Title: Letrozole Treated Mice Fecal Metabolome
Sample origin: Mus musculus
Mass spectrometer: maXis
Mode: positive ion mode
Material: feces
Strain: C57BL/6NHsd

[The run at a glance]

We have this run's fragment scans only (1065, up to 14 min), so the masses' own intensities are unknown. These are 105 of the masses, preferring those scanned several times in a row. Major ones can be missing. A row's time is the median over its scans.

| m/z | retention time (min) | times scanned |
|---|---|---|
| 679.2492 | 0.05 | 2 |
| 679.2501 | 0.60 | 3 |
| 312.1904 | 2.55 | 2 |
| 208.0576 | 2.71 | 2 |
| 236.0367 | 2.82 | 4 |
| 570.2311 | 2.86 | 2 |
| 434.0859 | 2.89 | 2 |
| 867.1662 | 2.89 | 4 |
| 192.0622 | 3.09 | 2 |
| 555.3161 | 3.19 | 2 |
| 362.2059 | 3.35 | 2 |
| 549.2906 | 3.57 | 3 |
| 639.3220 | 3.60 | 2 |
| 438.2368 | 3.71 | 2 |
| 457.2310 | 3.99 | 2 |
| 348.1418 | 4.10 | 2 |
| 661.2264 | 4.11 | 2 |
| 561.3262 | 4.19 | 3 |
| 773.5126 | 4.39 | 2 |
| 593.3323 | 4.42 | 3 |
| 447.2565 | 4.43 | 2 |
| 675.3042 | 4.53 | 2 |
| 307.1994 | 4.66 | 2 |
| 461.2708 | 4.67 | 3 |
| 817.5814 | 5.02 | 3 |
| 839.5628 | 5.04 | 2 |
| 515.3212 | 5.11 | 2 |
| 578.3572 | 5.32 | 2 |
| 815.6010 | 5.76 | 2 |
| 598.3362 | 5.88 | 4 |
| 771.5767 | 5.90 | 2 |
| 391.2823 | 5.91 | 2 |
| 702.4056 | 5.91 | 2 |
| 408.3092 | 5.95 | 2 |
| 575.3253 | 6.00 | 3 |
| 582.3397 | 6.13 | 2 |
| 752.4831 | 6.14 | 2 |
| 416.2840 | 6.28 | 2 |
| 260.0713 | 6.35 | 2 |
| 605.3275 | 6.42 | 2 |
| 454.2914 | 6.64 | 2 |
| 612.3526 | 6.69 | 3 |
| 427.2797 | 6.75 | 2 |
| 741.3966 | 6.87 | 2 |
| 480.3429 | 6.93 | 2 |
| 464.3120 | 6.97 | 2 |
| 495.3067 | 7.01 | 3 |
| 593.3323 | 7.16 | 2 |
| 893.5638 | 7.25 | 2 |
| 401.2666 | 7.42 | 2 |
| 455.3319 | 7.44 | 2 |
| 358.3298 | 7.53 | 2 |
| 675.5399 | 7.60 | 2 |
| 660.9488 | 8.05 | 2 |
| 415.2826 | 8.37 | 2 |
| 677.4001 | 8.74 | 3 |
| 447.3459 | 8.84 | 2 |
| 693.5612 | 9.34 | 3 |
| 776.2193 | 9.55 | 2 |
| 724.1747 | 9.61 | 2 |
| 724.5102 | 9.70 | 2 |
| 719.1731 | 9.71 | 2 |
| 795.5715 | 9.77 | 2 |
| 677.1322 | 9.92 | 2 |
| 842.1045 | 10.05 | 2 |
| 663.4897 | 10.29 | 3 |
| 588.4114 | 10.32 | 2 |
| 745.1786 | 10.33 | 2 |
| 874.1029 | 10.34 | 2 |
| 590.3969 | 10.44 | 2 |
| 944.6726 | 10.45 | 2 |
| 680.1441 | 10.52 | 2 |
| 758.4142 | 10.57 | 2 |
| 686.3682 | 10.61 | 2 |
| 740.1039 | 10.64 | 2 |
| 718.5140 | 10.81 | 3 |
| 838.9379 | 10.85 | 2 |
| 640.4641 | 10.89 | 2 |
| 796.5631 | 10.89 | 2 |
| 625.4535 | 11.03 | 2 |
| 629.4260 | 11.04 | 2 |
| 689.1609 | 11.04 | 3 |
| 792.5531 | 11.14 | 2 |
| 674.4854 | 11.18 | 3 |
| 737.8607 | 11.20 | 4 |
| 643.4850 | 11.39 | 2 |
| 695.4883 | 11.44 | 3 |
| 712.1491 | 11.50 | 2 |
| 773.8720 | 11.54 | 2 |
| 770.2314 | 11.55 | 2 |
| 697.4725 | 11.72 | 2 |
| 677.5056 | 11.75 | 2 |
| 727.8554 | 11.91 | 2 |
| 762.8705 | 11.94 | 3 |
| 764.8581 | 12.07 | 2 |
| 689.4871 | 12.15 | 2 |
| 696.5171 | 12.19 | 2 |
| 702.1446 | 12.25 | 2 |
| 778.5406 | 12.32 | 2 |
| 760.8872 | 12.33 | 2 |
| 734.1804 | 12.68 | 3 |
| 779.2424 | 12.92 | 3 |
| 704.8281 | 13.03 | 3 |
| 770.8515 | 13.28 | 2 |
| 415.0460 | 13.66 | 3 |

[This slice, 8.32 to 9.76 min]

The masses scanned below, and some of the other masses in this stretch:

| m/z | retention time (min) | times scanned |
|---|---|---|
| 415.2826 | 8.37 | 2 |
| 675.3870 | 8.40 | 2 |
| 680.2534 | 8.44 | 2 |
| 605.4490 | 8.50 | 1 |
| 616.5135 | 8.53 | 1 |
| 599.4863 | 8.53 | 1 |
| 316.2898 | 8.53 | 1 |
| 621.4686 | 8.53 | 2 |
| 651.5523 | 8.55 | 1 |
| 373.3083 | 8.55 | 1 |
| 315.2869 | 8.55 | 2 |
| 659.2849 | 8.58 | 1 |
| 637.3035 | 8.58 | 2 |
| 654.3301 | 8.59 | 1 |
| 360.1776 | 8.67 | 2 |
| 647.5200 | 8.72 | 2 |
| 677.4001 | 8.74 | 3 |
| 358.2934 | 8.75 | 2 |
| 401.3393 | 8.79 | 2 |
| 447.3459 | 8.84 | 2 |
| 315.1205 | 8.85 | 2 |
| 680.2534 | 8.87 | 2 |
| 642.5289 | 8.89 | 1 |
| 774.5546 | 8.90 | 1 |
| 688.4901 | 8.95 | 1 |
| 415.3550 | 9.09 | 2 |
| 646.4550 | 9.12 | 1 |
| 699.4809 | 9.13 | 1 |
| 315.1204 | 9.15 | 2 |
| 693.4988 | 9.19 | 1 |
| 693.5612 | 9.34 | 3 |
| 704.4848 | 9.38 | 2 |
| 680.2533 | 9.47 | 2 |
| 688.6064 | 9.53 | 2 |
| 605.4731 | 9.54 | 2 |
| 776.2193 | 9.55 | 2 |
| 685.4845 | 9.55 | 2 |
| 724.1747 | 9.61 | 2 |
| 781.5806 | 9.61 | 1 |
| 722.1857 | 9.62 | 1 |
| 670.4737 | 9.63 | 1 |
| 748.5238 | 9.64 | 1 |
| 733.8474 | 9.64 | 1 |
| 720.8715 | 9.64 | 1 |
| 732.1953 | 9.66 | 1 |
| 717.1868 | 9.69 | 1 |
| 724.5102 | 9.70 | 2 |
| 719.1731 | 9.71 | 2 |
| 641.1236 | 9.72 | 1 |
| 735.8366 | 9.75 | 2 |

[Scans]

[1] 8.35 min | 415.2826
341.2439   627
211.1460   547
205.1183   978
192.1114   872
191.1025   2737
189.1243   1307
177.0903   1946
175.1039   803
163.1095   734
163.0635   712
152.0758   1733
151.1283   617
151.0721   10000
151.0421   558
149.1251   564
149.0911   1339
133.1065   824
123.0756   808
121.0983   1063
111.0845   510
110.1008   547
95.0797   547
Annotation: Tentative composition C26H39O4+. A better scan would help confirm this. Some main peaks are unassigned, so the spectrum may be mixed.

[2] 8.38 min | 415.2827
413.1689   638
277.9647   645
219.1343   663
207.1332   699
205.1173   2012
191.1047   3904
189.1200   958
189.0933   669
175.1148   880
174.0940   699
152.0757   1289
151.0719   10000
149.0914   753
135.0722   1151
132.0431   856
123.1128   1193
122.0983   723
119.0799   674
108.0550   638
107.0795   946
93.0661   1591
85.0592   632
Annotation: Tentative composition C26H39O4+. Some main peaks are unassigned, so the spectrum may be mixed.

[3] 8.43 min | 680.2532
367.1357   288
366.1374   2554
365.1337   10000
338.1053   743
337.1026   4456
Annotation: Candidate ion formulas, none certain: C32H42NO15+ 0.40.

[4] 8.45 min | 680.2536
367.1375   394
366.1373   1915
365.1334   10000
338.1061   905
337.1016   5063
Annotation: Candidate ion formulas, none certain: C32H42NO15+ 0.29.

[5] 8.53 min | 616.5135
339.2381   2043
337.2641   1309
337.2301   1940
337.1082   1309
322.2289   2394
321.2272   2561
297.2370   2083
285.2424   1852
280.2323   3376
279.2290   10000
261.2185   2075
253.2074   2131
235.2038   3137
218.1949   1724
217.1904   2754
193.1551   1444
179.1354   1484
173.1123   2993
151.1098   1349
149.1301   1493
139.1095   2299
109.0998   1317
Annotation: Tentative composition C35H70NO7+.
Assigned peaks: 321.2272 C19H31NO3+•; 297.2370 C18H33O3+; 285.2424 C20H31N+•; 279.2290 C18H31O2+; 261.2185 C18H29O+; 235.2038 C16H27O+; 151.1098 C10H15O+; 149.1301 C11H17+; 139.1095 C9H15O+; 109.0998 C8H13+

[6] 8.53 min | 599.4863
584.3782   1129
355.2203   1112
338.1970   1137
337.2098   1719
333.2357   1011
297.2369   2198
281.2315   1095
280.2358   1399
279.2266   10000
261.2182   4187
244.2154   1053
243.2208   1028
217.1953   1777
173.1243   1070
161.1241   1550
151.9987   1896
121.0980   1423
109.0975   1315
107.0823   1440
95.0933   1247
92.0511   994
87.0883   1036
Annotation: The ion is C35H67O7+. Some main peaks are unassigned, so the spectrum may be mixed.

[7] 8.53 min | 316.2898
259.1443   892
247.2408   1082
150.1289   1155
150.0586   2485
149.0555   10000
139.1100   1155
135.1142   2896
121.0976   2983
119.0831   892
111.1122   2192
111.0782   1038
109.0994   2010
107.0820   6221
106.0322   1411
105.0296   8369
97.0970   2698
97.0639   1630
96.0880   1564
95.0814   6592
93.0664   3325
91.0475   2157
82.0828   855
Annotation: By mass alone: 109.0994 C8H13+.

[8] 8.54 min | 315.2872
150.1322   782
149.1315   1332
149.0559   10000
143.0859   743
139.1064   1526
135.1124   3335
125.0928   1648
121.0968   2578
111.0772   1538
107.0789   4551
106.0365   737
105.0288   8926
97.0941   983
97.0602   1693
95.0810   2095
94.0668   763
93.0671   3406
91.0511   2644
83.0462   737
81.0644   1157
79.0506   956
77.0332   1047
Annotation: Not annotated.

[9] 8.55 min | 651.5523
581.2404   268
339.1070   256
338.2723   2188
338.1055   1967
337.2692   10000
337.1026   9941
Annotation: The ion is C38H76NaO6+. Another ion of the same compound would help confirm this.

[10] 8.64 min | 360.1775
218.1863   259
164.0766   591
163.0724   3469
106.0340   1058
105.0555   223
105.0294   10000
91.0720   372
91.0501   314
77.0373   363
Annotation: Tentative composition C20H26NO5+. A better scan would help confirm this. Some main peaks are unassigned, so the spectrum may be mixed.

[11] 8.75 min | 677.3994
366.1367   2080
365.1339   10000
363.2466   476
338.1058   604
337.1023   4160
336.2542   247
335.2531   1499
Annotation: Candidate ion formulas, none certain: C34H62O11P+ 0.10.

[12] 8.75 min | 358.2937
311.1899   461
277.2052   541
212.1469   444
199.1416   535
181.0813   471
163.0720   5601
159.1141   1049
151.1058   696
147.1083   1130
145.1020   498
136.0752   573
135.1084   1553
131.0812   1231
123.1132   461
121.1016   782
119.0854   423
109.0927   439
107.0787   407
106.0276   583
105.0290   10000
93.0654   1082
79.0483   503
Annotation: By mass alone: 151.1058 C5H15N2O3+, 136.0752 C8H10NO+.

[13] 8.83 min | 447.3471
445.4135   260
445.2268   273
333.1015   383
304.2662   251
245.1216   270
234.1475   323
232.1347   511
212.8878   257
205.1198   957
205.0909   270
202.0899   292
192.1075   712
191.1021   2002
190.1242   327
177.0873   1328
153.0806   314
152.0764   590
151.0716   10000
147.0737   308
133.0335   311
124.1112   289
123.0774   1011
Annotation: The ion is C28H47O4+. A better scan would help confirm this. Some main peaks are unassigned, so the spectrum may be mixed.

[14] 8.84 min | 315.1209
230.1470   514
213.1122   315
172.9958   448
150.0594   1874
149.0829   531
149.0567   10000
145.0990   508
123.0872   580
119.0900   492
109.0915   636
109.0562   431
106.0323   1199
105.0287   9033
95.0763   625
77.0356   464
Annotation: Tentative composition C18H19O5+. The call may need more than this one scan. Some main peaks are unassigned, so the spectrum may be mixed.

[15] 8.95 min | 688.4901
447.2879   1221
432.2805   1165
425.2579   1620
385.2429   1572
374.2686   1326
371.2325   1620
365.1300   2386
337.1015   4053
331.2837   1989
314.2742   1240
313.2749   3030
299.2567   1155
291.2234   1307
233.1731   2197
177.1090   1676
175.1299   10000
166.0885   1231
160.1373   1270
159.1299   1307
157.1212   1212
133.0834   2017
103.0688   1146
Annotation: Tentative composition C37H71NO8P+.
Assigned peaks: 432.2805 C22H43NO5P+; 331.2837 C22H37NO+•; 313.2749 C22H35N+•; 233.1731 C12H25O4+; 177.1090 C8H17O4+; 175.1299 C9H19O3+; 157.1212 C9H17O2+

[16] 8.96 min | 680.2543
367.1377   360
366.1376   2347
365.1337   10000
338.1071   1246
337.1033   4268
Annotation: Candidate ion formulas, none certain: C32H42NO15+ 0.26.

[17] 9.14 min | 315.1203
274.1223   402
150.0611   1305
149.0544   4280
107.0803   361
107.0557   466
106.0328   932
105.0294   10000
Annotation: The ion is C18H19O5+. A better scan would help confirm this. Some main peaks are unassigned, so the spectrum may be mixed.

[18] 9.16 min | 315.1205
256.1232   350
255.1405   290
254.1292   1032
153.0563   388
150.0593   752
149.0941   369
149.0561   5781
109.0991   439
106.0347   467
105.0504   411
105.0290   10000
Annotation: The ion is C18H19O5+. A better scan would help confirm this. Some main peaks are unassigned, so the spectrum may be mixed.

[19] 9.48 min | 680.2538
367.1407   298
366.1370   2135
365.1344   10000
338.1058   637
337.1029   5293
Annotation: Candidate ion formulas, none certain: C32H42NO15+ 0.32.

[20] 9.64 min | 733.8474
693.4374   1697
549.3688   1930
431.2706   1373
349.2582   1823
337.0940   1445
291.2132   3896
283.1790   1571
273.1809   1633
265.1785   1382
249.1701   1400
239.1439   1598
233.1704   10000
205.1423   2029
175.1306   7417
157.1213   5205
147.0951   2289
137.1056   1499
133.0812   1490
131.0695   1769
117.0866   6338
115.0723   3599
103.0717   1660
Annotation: By mass alone: 157.1213 C9H17O2+, 137.1056 C8H13N2+, 131.0695 C6H11O3+.

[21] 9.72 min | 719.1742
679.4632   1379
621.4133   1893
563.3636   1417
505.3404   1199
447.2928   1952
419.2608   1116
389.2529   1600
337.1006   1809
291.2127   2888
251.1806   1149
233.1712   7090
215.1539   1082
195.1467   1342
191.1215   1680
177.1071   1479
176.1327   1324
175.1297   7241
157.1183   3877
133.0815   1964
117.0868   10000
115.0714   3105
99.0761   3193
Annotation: No annotation.

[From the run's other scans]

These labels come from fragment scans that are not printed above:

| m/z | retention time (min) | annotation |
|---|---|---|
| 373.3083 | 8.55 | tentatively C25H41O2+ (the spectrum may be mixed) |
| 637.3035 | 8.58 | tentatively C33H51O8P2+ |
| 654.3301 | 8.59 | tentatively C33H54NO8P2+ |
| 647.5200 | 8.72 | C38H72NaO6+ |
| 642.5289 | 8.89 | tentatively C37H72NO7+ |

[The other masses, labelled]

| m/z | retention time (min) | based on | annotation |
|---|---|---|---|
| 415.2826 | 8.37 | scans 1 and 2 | tentatively C26H39O4+ (the spectrum may be mixed) |
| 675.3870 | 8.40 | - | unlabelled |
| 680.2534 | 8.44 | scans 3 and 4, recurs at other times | unlabelled (perhaps background, or a peak's tail) |
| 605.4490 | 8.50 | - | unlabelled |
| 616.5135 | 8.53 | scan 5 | tentatively C35H70NO7+ |
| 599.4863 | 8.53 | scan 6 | probably C35H67O7+ (the spectrum may be mixed) |
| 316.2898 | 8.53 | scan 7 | unlabelled |
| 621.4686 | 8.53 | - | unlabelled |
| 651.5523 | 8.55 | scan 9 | probably C38H76NaO6+ |
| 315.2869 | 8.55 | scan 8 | unlabelled |
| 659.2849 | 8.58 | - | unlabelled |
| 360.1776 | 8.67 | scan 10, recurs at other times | tentatively C20H26NO5+ (the spectrum may be mixed) (perhaps background, or a peak's tail) |
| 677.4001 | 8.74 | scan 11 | unlabelled |
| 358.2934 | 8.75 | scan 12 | unlabelled |
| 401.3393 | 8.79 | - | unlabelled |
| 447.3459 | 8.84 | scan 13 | probably C28H47O4+ (the spectrum may be mixed) |
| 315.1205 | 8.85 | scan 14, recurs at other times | tentatively C18H19O5+ (the spectrum may be mixed) (perhaps background, or a peak's tail) |
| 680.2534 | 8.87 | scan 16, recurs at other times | unlabelled (perhaps background, or a peak's tail) |
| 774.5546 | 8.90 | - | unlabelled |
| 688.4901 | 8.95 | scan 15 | tentatively C37H71NO8P+ |
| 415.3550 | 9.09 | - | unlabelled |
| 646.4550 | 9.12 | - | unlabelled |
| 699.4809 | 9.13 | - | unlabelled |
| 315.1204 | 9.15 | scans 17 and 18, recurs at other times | probably C18H19O5+ (the spectrum may be mixed) (perhaps background, or a peak's tail) |
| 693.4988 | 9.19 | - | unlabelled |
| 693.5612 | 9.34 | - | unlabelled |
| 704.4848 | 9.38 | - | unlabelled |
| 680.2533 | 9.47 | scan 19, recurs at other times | unlabelled (perhaps background, or a peak's tail) |
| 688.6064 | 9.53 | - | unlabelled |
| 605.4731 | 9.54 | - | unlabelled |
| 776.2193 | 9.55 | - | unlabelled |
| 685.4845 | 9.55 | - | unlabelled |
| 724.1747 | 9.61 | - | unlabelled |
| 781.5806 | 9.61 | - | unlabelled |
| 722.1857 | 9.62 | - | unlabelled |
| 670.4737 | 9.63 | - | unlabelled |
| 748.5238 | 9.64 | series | likely an ethoxylated polymer, one of a series 44.026 Da apart in neutral mass |
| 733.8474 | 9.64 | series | likely an ethoxylated polymer, one of a series 44.026 Da apart in neutral mass |
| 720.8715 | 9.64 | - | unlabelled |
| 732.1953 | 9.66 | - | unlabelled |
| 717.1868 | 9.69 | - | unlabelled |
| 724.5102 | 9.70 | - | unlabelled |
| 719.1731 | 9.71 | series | likely an ethoxylated polymer, one of a series 44.026 Da apart in neutral mass |
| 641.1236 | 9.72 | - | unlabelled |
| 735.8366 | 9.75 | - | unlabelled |